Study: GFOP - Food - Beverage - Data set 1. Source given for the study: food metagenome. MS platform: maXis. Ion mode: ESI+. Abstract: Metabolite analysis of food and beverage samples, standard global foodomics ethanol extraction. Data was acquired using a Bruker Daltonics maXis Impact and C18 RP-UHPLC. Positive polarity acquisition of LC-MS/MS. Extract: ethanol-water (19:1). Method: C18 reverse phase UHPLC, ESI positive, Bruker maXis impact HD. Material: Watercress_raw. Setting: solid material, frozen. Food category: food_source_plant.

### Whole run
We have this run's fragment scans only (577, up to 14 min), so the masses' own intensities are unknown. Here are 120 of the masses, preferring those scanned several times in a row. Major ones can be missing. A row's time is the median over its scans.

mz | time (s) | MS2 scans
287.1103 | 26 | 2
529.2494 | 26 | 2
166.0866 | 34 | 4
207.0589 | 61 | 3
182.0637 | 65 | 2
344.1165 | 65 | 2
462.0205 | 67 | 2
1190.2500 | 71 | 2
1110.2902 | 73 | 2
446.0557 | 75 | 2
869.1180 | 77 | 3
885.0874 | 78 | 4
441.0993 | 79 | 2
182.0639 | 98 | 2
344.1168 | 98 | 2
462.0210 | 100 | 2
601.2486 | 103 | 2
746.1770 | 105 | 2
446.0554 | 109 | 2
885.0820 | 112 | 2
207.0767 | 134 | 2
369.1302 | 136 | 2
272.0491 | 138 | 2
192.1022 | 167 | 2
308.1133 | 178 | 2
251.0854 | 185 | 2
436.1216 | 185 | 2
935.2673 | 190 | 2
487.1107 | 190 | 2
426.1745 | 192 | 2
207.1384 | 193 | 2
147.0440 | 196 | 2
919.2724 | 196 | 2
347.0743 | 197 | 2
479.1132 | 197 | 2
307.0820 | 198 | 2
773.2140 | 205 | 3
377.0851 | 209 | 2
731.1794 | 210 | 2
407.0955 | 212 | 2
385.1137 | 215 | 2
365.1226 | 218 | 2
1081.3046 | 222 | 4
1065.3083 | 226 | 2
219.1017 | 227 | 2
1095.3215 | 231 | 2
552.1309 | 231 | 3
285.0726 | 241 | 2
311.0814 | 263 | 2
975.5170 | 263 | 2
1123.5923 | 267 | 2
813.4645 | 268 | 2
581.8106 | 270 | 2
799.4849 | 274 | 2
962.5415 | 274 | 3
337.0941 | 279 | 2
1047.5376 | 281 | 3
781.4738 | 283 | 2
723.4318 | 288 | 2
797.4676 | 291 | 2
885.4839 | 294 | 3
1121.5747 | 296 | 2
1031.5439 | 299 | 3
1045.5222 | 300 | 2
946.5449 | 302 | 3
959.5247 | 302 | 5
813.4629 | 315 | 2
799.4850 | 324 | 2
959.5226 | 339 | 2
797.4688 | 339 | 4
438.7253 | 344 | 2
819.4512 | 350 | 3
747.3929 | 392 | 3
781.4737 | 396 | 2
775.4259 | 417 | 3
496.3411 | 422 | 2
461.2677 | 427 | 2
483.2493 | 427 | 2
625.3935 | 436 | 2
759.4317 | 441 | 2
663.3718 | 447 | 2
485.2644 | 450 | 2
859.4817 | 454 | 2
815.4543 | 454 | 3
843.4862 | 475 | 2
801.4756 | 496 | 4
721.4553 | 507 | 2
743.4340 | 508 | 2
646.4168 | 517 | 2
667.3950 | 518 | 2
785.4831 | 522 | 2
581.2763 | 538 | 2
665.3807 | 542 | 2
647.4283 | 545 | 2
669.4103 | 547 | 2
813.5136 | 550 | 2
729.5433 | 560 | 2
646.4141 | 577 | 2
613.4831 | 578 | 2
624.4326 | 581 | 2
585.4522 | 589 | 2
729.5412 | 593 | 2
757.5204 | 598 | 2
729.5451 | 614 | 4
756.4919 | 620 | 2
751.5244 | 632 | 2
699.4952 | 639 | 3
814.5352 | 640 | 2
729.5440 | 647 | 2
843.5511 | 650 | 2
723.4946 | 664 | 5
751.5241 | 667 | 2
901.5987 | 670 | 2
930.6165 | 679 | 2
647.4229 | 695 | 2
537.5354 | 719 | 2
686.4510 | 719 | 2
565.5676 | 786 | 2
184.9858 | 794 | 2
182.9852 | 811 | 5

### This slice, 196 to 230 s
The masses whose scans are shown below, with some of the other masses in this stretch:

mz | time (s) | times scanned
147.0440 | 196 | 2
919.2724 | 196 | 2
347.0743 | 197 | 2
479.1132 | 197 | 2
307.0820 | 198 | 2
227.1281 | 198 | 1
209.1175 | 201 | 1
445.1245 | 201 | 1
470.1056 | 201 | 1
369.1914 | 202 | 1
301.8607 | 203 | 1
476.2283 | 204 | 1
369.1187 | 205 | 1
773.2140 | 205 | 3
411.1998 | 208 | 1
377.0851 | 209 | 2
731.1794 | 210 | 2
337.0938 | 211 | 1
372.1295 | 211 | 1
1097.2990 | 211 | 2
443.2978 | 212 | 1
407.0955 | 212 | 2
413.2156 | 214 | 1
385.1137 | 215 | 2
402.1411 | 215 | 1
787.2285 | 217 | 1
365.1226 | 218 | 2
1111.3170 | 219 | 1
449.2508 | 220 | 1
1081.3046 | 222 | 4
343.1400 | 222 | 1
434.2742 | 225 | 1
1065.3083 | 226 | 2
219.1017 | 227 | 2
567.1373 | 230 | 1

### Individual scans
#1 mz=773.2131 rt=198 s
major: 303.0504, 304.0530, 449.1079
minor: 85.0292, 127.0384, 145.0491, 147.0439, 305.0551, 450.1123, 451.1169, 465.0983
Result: [M+H]+ of C33H40O21; a weak lead is Peruvianoside III, CC1OC(OCC2OC(Oc3c(-c4ccc(O)c(O)c4)oc4cc(O)cc(O)c4c3=O)C(OC3OC(CO)C(O)C(O)C3O)C(O)C2O)C(O)C(O)C1O or something close to it. Estimated probability 0.52.
Annotated peaks:
- 303.0504 C15H11O7+
- 449.1079 C21H21O11+

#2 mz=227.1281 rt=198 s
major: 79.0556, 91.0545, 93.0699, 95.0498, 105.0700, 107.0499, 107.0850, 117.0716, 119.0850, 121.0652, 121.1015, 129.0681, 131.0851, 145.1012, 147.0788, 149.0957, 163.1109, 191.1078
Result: [M+H]+, C12H18O4, O=C(O)CC1CCC(=O)C1CC=CCCO, 12-hydroxyjasmonic acid [level 2] Stereochemistry is not determined.
Annotated peaks:
- 91.0545 C7H7+ loss of C5H12O4
- 93.0699 C7H9+ loss of C5H10O4
- 95.0498 C6H7O+ loss of C6H12O3
- 105.0700 C8H9+ loss of C4H10O4
- 107.0499 C7H7O+ loss of C5H12O3
- 107.0850 C8H11+ loss of C4H8O4
- 119.0850 C9H11+ loss of C3H8O4
- 121.0652 C8H9O+ loss of C4H10O3
- 121.1015 C9H13+ loss of C3H6O4
- 131.0851 C10H11+
- 145.1012 C11H13+
- 149.0957 C10H13O+ loss of C2H6O3
- 191.1078 C12H15O2+ loss of 2 H2O

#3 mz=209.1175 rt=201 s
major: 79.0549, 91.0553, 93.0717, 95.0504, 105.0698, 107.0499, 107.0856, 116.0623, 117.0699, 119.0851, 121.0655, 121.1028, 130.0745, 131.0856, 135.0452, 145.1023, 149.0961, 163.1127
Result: Comes out with scan 2, and the two masses fit one molecule, C12H18O4, as [M+H]+ there and [M+H-H2O]+ here. So this ion is probably C12H17O3+.
Annotated peaks:
- 79.0549 C6H7+ loss of C6H10O3
- 91.0553 C7H7+ loss of C5H10O3
- 105.0698 C8H9+ loss of C4H8O3
- 107.0499 C7H7O+ loss of C5H10O2
- 107.0856 C8H11+ loss of C4H6O3
- 116.0623 C9H8+•
- 117.0699 C9H9+ loss of C3H8O3
- 119.0851 C9H11+ loss of C3H6O3
- 121.0655 C8H9O+ loss of C4H8O2
- 131.0856 C10H11+ loss of C2H6O3
- 135.0452 C8H7O2+ loss of C4H10O
- 149.0961 C10H13O+ loss of C2H4O2
- 163.1127 C11H15O+ loss of CH2O2

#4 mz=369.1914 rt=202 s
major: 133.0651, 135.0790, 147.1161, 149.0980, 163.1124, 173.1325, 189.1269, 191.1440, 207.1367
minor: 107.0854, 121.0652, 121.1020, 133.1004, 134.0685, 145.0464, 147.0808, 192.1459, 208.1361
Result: Composition C19H29O7+; not identified further. Estimated probability 0.93.
Annotated peaks:
- 107.0854 C8H11+
- 121.0652 C8H9O+
- 121.1020 C9H13+
- 133.0651 C9H9O+
- 133.1004 C10H13+
- 147.0808 C10H11O+
- 147.1161 C11H15+
- 163.1124 C11H15O+
- 173.1325 C13H17+ loss of C6H12O7
- 189.1269 C13H17O+ loss of C6H12O6
- 191.1440 C13H19O+ loss of C6H10O6

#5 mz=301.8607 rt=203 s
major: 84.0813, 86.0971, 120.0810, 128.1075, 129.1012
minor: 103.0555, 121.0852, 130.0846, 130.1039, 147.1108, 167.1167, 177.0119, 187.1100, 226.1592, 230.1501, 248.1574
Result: By mass alone: 86.0971 C5H12N+, 84.0813 C5H10N+. Formula: undetermined. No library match.

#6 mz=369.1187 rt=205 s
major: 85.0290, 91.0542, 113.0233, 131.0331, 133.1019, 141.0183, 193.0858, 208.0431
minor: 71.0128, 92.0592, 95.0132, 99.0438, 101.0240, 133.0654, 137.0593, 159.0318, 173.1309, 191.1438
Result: Composition C17H21O9+; not identified further. Estimated probability 0.98.
Annotated peaks:
- 71.0128 C3H3O2+
- 85.0290 C4H5O2+
- 91.0542 C7H7+
- 95.0132 C5H3O2+
- 99.0438 C5H7O2+
- 101.0240 C4H5O3+
- 113.0233 C5H5O3+
- 131.0331 C5H7O4+
- 133.0654 C9H9O+
- 133.1019 C10H13+
- 137.0593 C8H9O2+
- 141.0183 C6H5O4+
- 191.1438 C13H19O+ loss of C4H2O8
- 193.0858 C11H13O3+ loss of C6H8O6

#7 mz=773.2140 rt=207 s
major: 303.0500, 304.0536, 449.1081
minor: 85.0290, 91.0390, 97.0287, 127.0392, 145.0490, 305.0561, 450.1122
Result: [M+H]+ of C33H40O21; a weak lead is Peruvianoside III, CC1OC(OCC2OC(Oc3c(-c4ccc(O)c(O)c4)oc4cc(O)cc(O)c4c3=O)C(OC3OC(CO)C(O)C(O)C3O)C(O)C2O)C(O)C(O)C1O or something close to it. Estimated probability 0.52.
Annotated peaks:
- 303.0500 C15H11O7+
- 449.1081 C21H21O11+

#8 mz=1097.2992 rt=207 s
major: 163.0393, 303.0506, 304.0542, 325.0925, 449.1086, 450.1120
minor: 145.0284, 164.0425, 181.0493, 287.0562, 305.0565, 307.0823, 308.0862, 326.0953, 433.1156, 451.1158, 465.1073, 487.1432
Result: Composition C48H57O29+; not identified further. Estimated probability 1.00.
Annotated peaks:
- 163.0393 C9H7O3+
- 181.0493 C9H9O4+
- 303.0506 C15H11O7+
- 307.0823 C15H15O7+
- 325.0925 C15H17O8+
- 449.1086 C21H21O11+

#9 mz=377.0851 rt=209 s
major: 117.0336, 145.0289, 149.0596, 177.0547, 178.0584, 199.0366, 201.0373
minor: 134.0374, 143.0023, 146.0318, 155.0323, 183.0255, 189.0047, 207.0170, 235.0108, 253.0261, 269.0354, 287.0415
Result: C16H18NaO9+; most likely C16H18O9 as [M+Na]+. No structure assigned. Estimated probability 0.99.
Annotated peaks:
- 117.0336 C8H5O+
- 145.0289 C9H5O2+
- 149.0596 C9H9O2+
- 155.0323 C5H8NaO4+
- 177.0547 C10H9O3+
- 199.0366 C10H8NaO3+ loss of C6H10O6
- 201.0373 C6H10NaO6+ loss of C10H8O3

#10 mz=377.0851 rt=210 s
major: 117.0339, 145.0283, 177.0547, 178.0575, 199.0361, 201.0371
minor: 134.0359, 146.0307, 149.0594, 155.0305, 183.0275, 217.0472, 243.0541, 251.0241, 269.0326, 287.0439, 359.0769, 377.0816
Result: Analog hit: 4-Feruloylquinic acid | COc1cc(C=CC(=O)OC2C(O)CC(O)(C(=O)O)CC2O)ccc1O | [M+Na]+ | delta -14.0157 | -CH2. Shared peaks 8, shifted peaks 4. Likely C16H18O9, observed as [M+Na]+. The formula is firmer than the structure.
Annotated peaks:
- 117.0339 C8H5O+
- 145.0283 C9H5O2+
- 149.0594 C9H9O2+
- 177.0547 C10H9O3+
- 183.0275 C6H8NaO5+ loss of C10H10O4
- 199.0361 C10H8NaO3+ loss of C6H10O6
- 201.0371 C6H10NaO6+ loss of C10H8O3
- 217.0472 C10H10NaO4+ loss of C6H8O5
- 377.0816 C16H18NaO9+ (precursor)

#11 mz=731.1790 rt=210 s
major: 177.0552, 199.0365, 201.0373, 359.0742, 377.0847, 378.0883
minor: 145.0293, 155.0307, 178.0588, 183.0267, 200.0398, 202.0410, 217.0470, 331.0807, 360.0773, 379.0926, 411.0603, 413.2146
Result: Comes out with scan 9, and together they fit one molecule, C16H18O9, as [M+Na]+ there and [2M+Na]+ here. The ion is then C32H36NaO18+.
Annotated peaks:
- 177.0552 C10H9O3+
- 199.0365 C10H8NaO3+
- 201.0373 C6H10NaO6+
- 359.0742 C16H16NaO8+
- 377.0847 C16H18NaO9+

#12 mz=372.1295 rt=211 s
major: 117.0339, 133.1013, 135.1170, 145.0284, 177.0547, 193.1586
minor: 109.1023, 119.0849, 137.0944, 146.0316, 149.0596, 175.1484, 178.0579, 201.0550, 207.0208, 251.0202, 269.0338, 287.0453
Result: Appears at about the same time as scan 9, and the two masses fit one molecule, C16H18O9, as [M+Na]+ there and [M+NH4]+ here. So this ion is probably C16H22NO9+.
Annotated peaks:
- 117.0339 C8H5O+
- 133.1013 C10H13+
- 135.1170 C10H15+
- 145.0284 C9H5O2+
- 149.0596 C9H9O2+
- 175.1484 C13H19+ loss of C3H3NO9
- 177.0547 C10H9O3+ loss of C6H13NO6
- 193.1586 C13H21O+ loss of C3HNO8

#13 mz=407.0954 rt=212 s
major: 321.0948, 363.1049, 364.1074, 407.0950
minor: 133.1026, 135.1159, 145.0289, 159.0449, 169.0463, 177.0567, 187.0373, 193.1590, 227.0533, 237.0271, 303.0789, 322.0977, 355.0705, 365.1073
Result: C17H20NaO10+; most likely C17H20O10 as [M+Na]+. No structure assigned. Estimated probability 0.79.
Annotated peaks:
- 321.0948 C14H18NaO7+ loss of C3H2O3
- 363.1049 C16H20NaO8+ loss of CO2
- 407.0950 C17H20NaO10+ (precursor)

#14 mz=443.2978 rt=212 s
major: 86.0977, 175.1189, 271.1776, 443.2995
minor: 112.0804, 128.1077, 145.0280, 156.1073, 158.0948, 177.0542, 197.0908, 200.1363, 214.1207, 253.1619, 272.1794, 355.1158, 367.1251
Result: C20H39N6O5+; most likely C20H38N6O5 as [M+H]+. No structure assigned. Estimated probability 0.95.
Annotated peaks:
- 128.1077 C7H14NO+
- 145.0280 C9H5O2+
- 175.1189 C6H15N4O2+
- 177.0542 C10H9O3+
- 197.0908 C7H11N5O2+•
- 253.1619 C7H21N6O4+ loss of C13H18O
- 271.1776 C12H23N4O3+ loss of C8H16N2O2
- 443.2995 C20H39N6O5+ (precursor)
Possible structures for C20H38N6O5 [M+H]+ (probability):
- Leupeptin acid, CC(=O)NC(CC(C)C)C(=O)NC(CC(C)C)C(=O)NC(CCCN=C(N)N)C(=O)O 19%
- CCC(C)C(NC(C)=O)C(=O)NC(CC(C)C)C(=O)NC(CCCN=C(N)N)C(=O)O (in silico) 7%
- something else 74%

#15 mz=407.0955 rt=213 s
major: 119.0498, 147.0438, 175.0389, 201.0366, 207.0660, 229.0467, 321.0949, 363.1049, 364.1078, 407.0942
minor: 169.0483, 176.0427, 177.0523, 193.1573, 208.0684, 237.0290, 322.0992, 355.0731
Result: Ion formula probably C17H20NaO10+. Estimated probability 0.60.
Annotated peaks:
- 119.0498 C8H7O+
- 147.0438 C9H7O2+
- 169.0483 C6H10NaO4+
- 175.0389 C10H7O3+
- 177.0523 C8H10NaO3+
- 201.0366 C6H10NaO6+
- 207.0660 C11H11O4+
- 229.0467 C11H10NaO4+ loss of C6H10O6
- 321.0949 C14H18NaO7+ loss of C3H2O3
- 363.1049 C16H20NaO8+ loss of CO2
- 407.0942 C17H20NaO10+ (precursor)

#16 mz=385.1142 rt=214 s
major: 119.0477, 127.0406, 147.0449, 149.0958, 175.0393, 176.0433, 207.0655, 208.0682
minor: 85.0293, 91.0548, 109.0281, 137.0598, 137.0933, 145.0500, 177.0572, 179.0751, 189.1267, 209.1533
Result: Comes out with scan 13, and together they fit one molecule, C17H20O10, as [M+Na]+ there and [M+H]+ here. So this ion is probably C17H21O10+.
Annotated peaks:
- 85.0293 C4H5O2+
- 91.0548 C7H7+
- 109.0281 C6H5O2+
- 137.0598 C8H9O2+
- 145.0500 C6H9O4+
- 147.0449 C9H7O2+
- 149.0958 C10H13O+
- 175.0393 C10H7O3+
- 189.1267 C13H17O+ loss of C4H4O9
- 207.0655 C11H11O4+ loss of C6H10O6
Possible structures for C17H20O10 [M+H]+ (probability):
- 6-O-sinapoyl-glucono-1,5-lactone, COc1cc(C=CC(=O)OCC2OC(=O)C(O)C(O)C2O)cc(OC)c1O 15%
- something else 85%

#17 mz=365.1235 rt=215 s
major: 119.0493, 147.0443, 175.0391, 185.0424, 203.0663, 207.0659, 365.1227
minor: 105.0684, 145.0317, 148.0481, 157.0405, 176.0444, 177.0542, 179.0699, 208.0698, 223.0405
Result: Ion formula probably C18H21O8+. Estimated probability 0.78.
Annotated peaks:
- 119.0493 C8H7O+
- 147.0443 C9H7O2+
- 175.0391 C10H7O3+ loss of C8H14O5
- 177.0542 C10H9O3+ loss of C8H12O5
- 179.0699 C10H11O3+ loss of C8H10O5
- 207.0659 C11H11O4+ loss of C7H10O4
- 365.1227 C18H21O8+ (precursor)

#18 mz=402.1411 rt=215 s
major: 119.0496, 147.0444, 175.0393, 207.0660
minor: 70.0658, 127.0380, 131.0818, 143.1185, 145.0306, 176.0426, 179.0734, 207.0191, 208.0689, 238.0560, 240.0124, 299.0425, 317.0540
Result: Comes out with scan 13, and the two masses fit one molecule, C17H20O10, as [M+Na]+ there and [M+NH4]+ here. Going by this scan only: Formula: undetermined. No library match.

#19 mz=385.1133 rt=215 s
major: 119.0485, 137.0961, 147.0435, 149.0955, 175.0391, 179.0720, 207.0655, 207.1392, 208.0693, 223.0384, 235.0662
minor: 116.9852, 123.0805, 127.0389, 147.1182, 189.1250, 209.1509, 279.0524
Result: Comes out with scan 13, and together they fit one molecule, C17H20O10, as [M+Na]+ there and [M+H]+ here. The ion is then C17H21O10+.
Annotated peaks:
- 119.0485 C8H7O+
- 123.0805 C8H11O+
- 127.0389 C6H7O3+
- 137.0961 C9H13O+
- 147.0435 C9H7O2+
- 149.0955 C10H13O+
- 175.0391 C10H7O3+
- 207.0655 C11H11O4+ loss of C6H10O6
Possible structures for C17H20O10 [M+H]+ (probability):
- 6-O-sinapoyl-glucono-1,5-lactone, COc1cc(C=CC(=O)OCC2OC(=O)C(O)C(O)C2O)cc(OC)c1O 15%
- something else 85%

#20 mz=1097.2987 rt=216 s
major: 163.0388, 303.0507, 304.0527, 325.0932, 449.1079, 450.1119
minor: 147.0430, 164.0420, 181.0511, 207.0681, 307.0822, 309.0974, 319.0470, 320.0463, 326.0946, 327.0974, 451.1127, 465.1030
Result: Composition C48H57O29+; not identified further. Estimated probability 1.00. Likely class: Flavonoids.
Annotated peaks:
- 163.0388 C9H7O3+
- 303.0507 C15H11O7+
- 309.0974 C15H17O7+
- 325.0932 C15H17O8+
- 449.1079 C21H21O11+
- 465.1030 C21H21O12+

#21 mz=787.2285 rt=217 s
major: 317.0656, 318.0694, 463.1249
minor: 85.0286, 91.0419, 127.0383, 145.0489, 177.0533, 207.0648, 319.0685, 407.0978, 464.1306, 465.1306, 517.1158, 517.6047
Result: C34H43O21+; most likely C34H42O21 as [M+H]+. No structure assigned. Estimated probability 0.96.
Annotated peaks:
- 317.0656 C16H13O7+
- 463.1249 C22H23O11+
Possible structures for C34H42O21 [M+H]+ (probability):
- COc1cc(-c2oc3cc(OC4OC(C)C(O)C(O)C4O)cc(O)c3c(=O)c2OC2OC(CO)C(O)C(O)C2OC2OC(CO)C(O)C(O)C2O)ccc1O 13%
- something else 87%

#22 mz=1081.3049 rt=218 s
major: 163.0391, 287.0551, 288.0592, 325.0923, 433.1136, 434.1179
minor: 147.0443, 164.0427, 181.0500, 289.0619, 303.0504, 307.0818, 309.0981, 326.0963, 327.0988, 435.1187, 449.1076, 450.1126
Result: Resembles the [M+H]+ spectrum of a known compound (CC1OC(OC2C(Oc3c(-c4ccc(O)cc4)oc4cc(OC5OC(CO)C(O)C(OC6OC(CO)C(O)C(O)C6O)C5OC(=O)C=Cc5ccc(O)cc5)cc(O)c4c3=O)OC(CO)C(O)C2O)C(O)C(O)C1O, m/z 1065.3082); the precursor differs by +O. 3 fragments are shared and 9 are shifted. Formula C48H56O28, [M+H]+. Probably an extra oxygen (hydroxylated or oxidized form); the site is not known. The link is tentative.
Annotated peaks:
- 147.0443 C9H7O2+
- 163.0391 C9H7O3+
- 181.0500 C9H9O4+
- 287.0551 C15H11O6+
- 303.0504 C15H11O7+
- 307.0818 C15H15O7+
- 309.0981 C15H17O7+
- 325.0923 C15H17O8+
- 449.1076 C21H21O11+

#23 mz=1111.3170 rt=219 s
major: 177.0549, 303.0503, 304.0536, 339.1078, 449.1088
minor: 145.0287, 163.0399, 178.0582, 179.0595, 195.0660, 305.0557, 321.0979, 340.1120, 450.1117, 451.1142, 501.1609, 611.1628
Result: Composition C49H59O29+; not identified further. Estimated probability 0.97.
Annotated peaks:
- 177.0549 C10H9O3+
- 303.0503 C15H11O7+
- 321.0979 C16H17O7+
- 339.1078 C16H19O8+
- 449.1088 C21H21O11+

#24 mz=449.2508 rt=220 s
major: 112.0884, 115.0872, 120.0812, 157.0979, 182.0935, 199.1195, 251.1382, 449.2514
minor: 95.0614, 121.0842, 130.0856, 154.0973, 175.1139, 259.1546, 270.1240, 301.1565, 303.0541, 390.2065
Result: By mass alone: 154.0973 C7H12N3O+, 120.0812 C8H10N+, 115.0872 C5H11N2O+. Formula: undetermined. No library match.

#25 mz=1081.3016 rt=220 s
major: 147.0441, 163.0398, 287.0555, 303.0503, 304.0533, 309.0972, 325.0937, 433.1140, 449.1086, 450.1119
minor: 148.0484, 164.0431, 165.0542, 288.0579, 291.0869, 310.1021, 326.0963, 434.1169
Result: Composition C48H57O28+; not identified further. Estimated probability 1.00. Likely class: Flavonoids.
Annotated peaks:
- 147.0441 C9H7O2+
- 163.0398 C9H7O3+
- 165.0542 C9H9O3+
- 287.0555 C15H11O6+
- 291.0869 C15H15O6+
- 303.0503 C15H11O7+
- 309.0972 C15H17O7+
- 433.1140 C21H21O10+
- 449.1086 C21H21O11+

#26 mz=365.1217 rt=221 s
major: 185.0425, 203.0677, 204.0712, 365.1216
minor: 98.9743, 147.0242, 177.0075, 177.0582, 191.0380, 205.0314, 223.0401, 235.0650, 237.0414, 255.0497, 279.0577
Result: Composition C16H22NaO8+; not identified further. Estimated probability 1.00.
Annotated peaks:
- 185.0425 C6H10NaO5+ loss of C10H12O3
- 203.0677 C10H12NaO3+ loss of C6H10O5
- 205.0314 C5H10NaO7+ loss of C11H12O
- 255.0497 C11H11O7+ loss of C5H11NaO
- 365.1216 C16H22NaO8+ (precursor)

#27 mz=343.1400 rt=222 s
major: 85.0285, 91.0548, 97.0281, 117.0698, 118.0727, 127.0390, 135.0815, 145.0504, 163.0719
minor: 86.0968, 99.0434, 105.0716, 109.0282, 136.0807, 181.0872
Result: Ion formula probably C16H23O8+. Estimated probability 0.74.
Annotated peaks:
- 85.0285 C4H5O2+
- 91.0548 C7H7+
- 97.0281 C5H5O2+
- 99.0434 C5H7O2+
- 109.0282 C6H5O2+
- 117.0698 C9H9+
- 127.0390 C6H7O3+
- 135.0815 C9H11O+
- 145.0504 C6H9O4+ loss of C10H14O4

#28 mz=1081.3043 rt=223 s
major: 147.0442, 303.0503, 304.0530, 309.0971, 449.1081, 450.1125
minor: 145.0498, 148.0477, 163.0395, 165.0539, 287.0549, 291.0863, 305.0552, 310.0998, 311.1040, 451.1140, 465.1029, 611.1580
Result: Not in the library, but it fragments like a known compound (CC1OC(OC2C(Oc3c(-c4ccc(O)cc4)oc4cc(OC5OC(CO)C(O)C(OC6OC(CO)C(O)C(O)C6O)C5OC(=O)C=Cc5ccc(O)cc5)cc(O)c4c3=O)OC(CO)C(O)C2O)C(O)C(O)C1O) offset by +15.9949 = +O. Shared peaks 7, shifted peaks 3. So [M+H]+ of C48H56O28. Likely change: an extra oxygen (hydroxylated or oxidized form). Treat the relationship as a lead only.
Annotated peaks:
- 145.0498 C6H9O4+
- 147.0442 C9H7O2+
- 163.0395 C9H7O3+
- 165.0539 C9H9O3+
- 287.0549 C15H11O6+
- 291.0863 C15H15O6+
- 303.0503 C15H11O7+
- 309.0971 C15H17O7+
- 449.1081 C21H21O11+
- 465.1029 C21H21O12+

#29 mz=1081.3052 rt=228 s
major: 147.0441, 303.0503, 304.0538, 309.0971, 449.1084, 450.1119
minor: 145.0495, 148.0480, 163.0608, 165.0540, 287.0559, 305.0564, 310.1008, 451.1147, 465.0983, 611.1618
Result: Level 3: related to the [M+H]+ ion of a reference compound, CC1OC(OC2C(Oc3c(-c4ccc(O)cc4)oc4cc(OC5OC(CO)C(O)C(OC6OC(CO)C(O)C(O)C6O)C5OC(=O)C=Cc5ccc(O)cc5)cc(O)c4c3=O)OC(CO)C(O)C2O)C(O)C(O)C1O, with +O (+15.9949 Da). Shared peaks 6, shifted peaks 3. Formula C48H56O28, [M+H]+. The link is tentative.
Annotated peaks:
- 145.0495 C6H9O4+
- 147.0441 C9H7O2+
- 165.0540 C9H9O3+
- 287.0559 C15H11O6+
- 303.0503 C15H11O7+
- 309.0971 C15H17O7+
- 449.1084 C21H21O11+

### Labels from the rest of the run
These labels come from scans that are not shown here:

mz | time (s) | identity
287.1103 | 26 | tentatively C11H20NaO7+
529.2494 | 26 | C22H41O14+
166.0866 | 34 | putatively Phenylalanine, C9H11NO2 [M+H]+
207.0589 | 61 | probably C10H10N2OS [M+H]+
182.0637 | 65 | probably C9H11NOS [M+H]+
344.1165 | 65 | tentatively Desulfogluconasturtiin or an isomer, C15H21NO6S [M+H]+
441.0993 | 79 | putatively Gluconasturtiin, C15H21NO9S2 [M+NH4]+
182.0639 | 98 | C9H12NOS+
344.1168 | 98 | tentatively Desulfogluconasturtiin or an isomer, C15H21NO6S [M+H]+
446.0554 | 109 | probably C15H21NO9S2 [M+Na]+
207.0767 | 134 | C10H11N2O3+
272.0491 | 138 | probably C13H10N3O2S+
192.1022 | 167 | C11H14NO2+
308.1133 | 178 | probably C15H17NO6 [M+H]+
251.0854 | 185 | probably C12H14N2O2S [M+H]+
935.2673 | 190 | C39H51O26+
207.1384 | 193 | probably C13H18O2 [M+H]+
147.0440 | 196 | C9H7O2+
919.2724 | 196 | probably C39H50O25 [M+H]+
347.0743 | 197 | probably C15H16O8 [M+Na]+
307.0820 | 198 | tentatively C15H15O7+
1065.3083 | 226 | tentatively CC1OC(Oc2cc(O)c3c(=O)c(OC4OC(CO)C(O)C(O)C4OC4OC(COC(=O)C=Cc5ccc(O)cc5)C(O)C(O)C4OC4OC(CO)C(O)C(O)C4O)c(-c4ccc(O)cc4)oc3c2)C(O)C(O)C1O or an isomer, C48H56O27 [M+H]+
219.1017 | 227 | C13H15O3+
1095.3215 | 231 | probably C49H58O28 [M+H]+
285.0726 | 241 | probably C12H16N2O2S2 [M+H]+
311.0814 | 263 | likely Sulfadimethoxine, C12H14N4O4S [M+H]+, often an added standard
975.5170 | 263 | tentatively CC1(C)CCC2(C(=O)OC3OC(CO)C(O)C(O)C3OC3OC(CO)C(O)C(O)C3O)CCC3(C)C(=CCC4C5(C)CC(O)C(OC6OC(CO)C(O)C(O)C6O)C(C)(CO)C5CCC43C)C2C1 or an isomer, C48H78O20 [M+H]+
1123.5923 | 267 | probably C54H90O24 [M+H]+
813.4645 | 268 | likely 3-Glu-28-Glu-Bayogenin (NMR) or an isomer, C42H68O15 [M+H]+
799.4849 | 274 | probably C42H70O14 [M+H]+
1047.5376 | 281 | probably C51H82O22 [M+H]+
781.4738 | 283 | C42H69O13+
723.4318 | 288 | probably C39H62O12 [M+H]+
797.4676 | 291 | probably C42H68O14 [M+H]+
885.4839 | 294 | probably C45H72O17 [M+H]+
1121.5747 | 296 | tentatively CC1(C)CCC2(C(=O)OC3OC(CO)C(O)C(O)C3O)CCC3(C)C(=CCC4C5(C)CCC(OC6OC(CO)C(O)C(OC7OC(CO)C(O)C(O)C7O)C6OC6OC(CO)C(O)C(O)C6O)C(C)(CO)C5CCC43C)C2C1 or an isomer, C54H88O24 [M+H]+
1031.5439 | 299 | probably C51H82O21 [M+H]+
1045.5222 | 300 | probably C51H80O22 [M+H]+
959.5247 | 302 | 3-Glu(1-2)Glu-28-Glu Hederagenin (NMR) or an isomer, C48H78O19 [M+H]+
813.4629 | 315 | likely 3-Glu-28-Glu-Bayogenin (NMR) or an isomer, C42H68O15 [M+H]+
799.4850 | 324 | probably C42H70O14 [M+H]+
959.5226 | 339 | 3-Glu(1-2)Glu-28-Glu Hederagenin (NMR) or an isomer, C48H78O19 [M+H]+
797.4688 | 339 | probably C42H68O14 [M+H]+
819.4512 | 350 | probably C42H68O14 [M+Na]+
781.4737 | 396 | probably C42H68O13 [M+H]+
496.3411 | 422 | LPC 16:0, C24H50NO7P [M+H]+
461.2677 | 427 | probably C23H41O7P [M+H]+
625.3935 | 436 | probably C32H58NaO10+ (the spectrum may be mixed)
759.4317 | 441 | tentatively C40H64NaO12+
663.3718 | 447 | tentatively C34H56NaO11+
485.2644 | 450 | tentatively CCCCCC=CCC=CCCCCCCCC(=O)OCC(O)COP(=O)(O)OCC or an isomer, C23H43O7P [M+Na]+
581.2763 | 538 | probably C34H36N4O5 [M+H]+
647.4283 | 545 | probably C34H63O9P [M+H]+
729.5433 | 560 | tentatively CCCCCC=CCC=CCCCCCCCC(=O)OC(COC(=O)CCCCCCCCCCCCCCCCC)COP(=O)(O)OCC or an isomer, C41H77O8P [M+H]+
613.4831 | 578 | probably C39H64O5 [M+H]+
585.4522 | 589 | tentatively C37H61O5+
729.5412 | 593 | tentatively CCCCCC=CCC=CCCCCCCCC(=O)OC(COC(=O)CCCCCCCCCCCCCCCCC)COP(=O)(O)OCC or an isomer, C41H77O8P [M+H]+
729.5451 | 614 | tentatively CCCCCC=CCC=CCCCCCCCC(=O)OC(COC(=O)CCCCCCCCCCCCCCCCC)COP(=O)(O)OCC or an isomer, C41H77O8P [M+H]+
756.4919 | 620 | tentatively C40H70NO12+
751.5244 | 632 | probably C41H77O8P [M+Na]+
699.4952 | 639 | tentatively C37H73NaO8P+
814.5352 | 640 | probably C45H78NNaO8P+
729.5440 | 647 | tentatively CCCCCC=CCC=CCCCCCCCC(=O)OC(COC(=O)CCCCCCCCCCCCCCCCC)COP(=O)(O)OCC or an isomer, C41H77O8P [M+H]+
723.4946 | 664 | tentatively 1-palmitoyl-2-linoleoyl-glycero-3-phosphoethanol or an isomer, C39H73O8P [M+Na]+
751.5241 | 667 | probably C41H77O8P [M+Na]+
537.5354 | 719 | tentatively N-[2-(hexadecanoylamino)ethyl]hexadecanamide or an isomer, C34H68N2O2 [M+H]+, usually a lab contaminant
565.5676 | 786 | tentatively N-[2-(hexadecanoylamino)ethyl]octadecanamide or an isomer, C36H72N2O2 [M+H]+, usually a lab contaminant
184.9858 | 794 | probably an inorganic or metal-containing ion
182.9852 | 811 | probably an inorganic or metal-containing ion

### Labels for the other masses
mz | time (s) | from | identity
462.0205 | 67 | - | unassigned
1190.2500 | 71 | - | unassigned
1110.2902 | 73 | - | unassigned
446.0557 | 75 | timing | probably [M+Na]+ of the molecule that gives 441.0993 (putatively Gluconasturtiin)
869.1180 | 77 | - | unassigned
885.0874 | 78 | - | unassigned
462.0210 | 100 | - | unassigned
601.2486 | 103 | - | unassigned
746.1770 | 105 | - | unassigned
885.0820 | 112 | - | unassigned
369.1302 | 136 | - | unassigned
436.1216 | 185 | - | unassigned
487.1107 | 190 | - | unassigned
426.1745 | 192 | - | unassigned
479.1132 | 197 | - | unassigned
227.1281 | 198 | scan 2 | putatively 12-hydroxyjasmonic acid, C12H18O4 [M+H]+
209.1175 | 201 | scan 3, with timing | probably [M+H-H2O]+ of the molecule that gives 227.1281 (putatively 12-hydroxyjasmonic acid)
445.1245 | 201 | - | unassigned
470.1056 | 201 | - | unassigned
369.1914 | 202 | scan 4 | C19H29O7+
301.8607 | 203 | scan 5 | unassigned
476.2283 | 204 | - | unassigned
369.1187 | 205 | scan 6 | C17H21O9+
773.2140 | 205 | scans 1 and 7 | tentatively Peruvianoside III or an isomer, C33H40O21 [M+H]+
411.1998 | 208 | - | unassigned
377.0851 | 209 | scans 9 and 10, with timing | probably [M+Na]+ of the molecule that gives 372.1295 (C16H18O9)
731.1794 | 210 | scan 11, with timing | probably [2M+Na]+ of the molecule that gives 372.1295 (C16H18O9)
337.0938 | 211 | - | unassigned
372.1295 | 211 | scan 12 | probably C16H18O9 [M+NH4]+
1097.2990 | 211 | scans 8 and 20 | C48H57O29+
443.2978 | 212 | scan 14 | probably C20H38N6O5 [M+H]+
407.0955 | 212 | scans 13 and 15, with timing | probably [M+Na]+ of the molecule that gives 385.1137 (C17H20O10)
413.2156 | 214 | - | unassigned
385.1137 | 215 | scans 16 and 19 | probably C17H20O10 [M+H]+
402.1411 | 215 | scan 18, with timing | probably [M+NH4]+ of the molecule that gives 385.1137 (C17H20O10)
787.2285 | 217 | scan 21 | probably C34H42O21 [M+H]+
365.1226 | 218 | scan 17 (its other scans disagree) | tentatively C18H21O8+
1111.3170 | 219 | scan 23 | C49H59O29+
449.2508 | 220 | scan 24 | unassigned
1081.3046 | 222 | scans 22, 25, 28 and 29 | probably C48H56O28 [M+H]+
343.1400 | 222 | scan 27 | tentatively C16H23O8+
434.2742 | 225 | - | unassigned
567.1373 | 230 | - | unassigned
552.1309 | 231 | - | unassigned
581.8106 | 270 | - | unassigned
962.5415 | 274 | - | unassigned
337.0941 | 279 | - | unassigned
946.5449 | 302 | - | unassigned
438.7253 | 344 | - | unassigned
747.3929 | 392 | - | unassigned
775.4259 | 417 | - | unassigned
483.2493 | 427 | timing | probably [M+Na]+ of the molecule that gives 461.2677 (C23H41O7P)
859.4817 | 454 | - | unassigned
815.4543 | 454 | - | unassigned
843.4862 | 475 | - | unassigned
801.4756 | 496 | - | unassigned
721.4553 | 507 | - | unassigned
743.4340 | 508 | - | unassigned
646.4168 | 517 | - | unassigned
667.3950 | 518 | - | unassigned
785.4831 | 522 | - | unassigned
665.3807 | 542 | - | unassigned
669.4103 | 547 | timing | probably [M+Na]+ of the molecule that gives 647.4283 (C34H63O9P)
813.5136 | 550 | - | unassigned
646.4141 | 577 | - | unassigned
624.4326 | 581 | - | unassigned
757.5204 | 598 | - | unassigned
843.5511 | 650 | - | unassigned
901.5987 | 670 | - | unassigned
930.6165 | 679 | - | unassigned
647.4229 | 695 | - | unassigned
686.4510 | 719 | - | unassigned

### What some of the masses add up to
- At 79 s, 2 masses probably come from one molecule, putatively Gluconasturtiin (C15H21NO9S2): 441.0993 [M+NH4]+ and 446.0557 [M+Na]+.
- At 198 s, 2 masses probably come from one molecule, putatively 12-hydroxyjasmonic acid (C12H18O4): 227.1281 [M+H]+ and 209.1175 [M+H-H2O]+.
- At 211 s, 3 masses probably come from one molecule, C16H18O9: 372.1295 [M+NH4]+, 377.0851 [M+Na]+ and 731.1794 [2M+Na]+.
- At 215 s, 3 masses probably come from one molecule, C17H20O10: 385.1137 [M+H]+, 407.0955 [M+Na]+ and 402.1411 [M+NH4]+.
- At 427 s, 2 masses probably come from one molecule, C23H41O7P: 461.2677 [M+H]+ and 483.2493 [M+Na]+.
- At 545 s, 2 masses probably come from one molecule, C34H63O9P: 647.4283 [M+H]+ and 669.4103 [M+Na]+.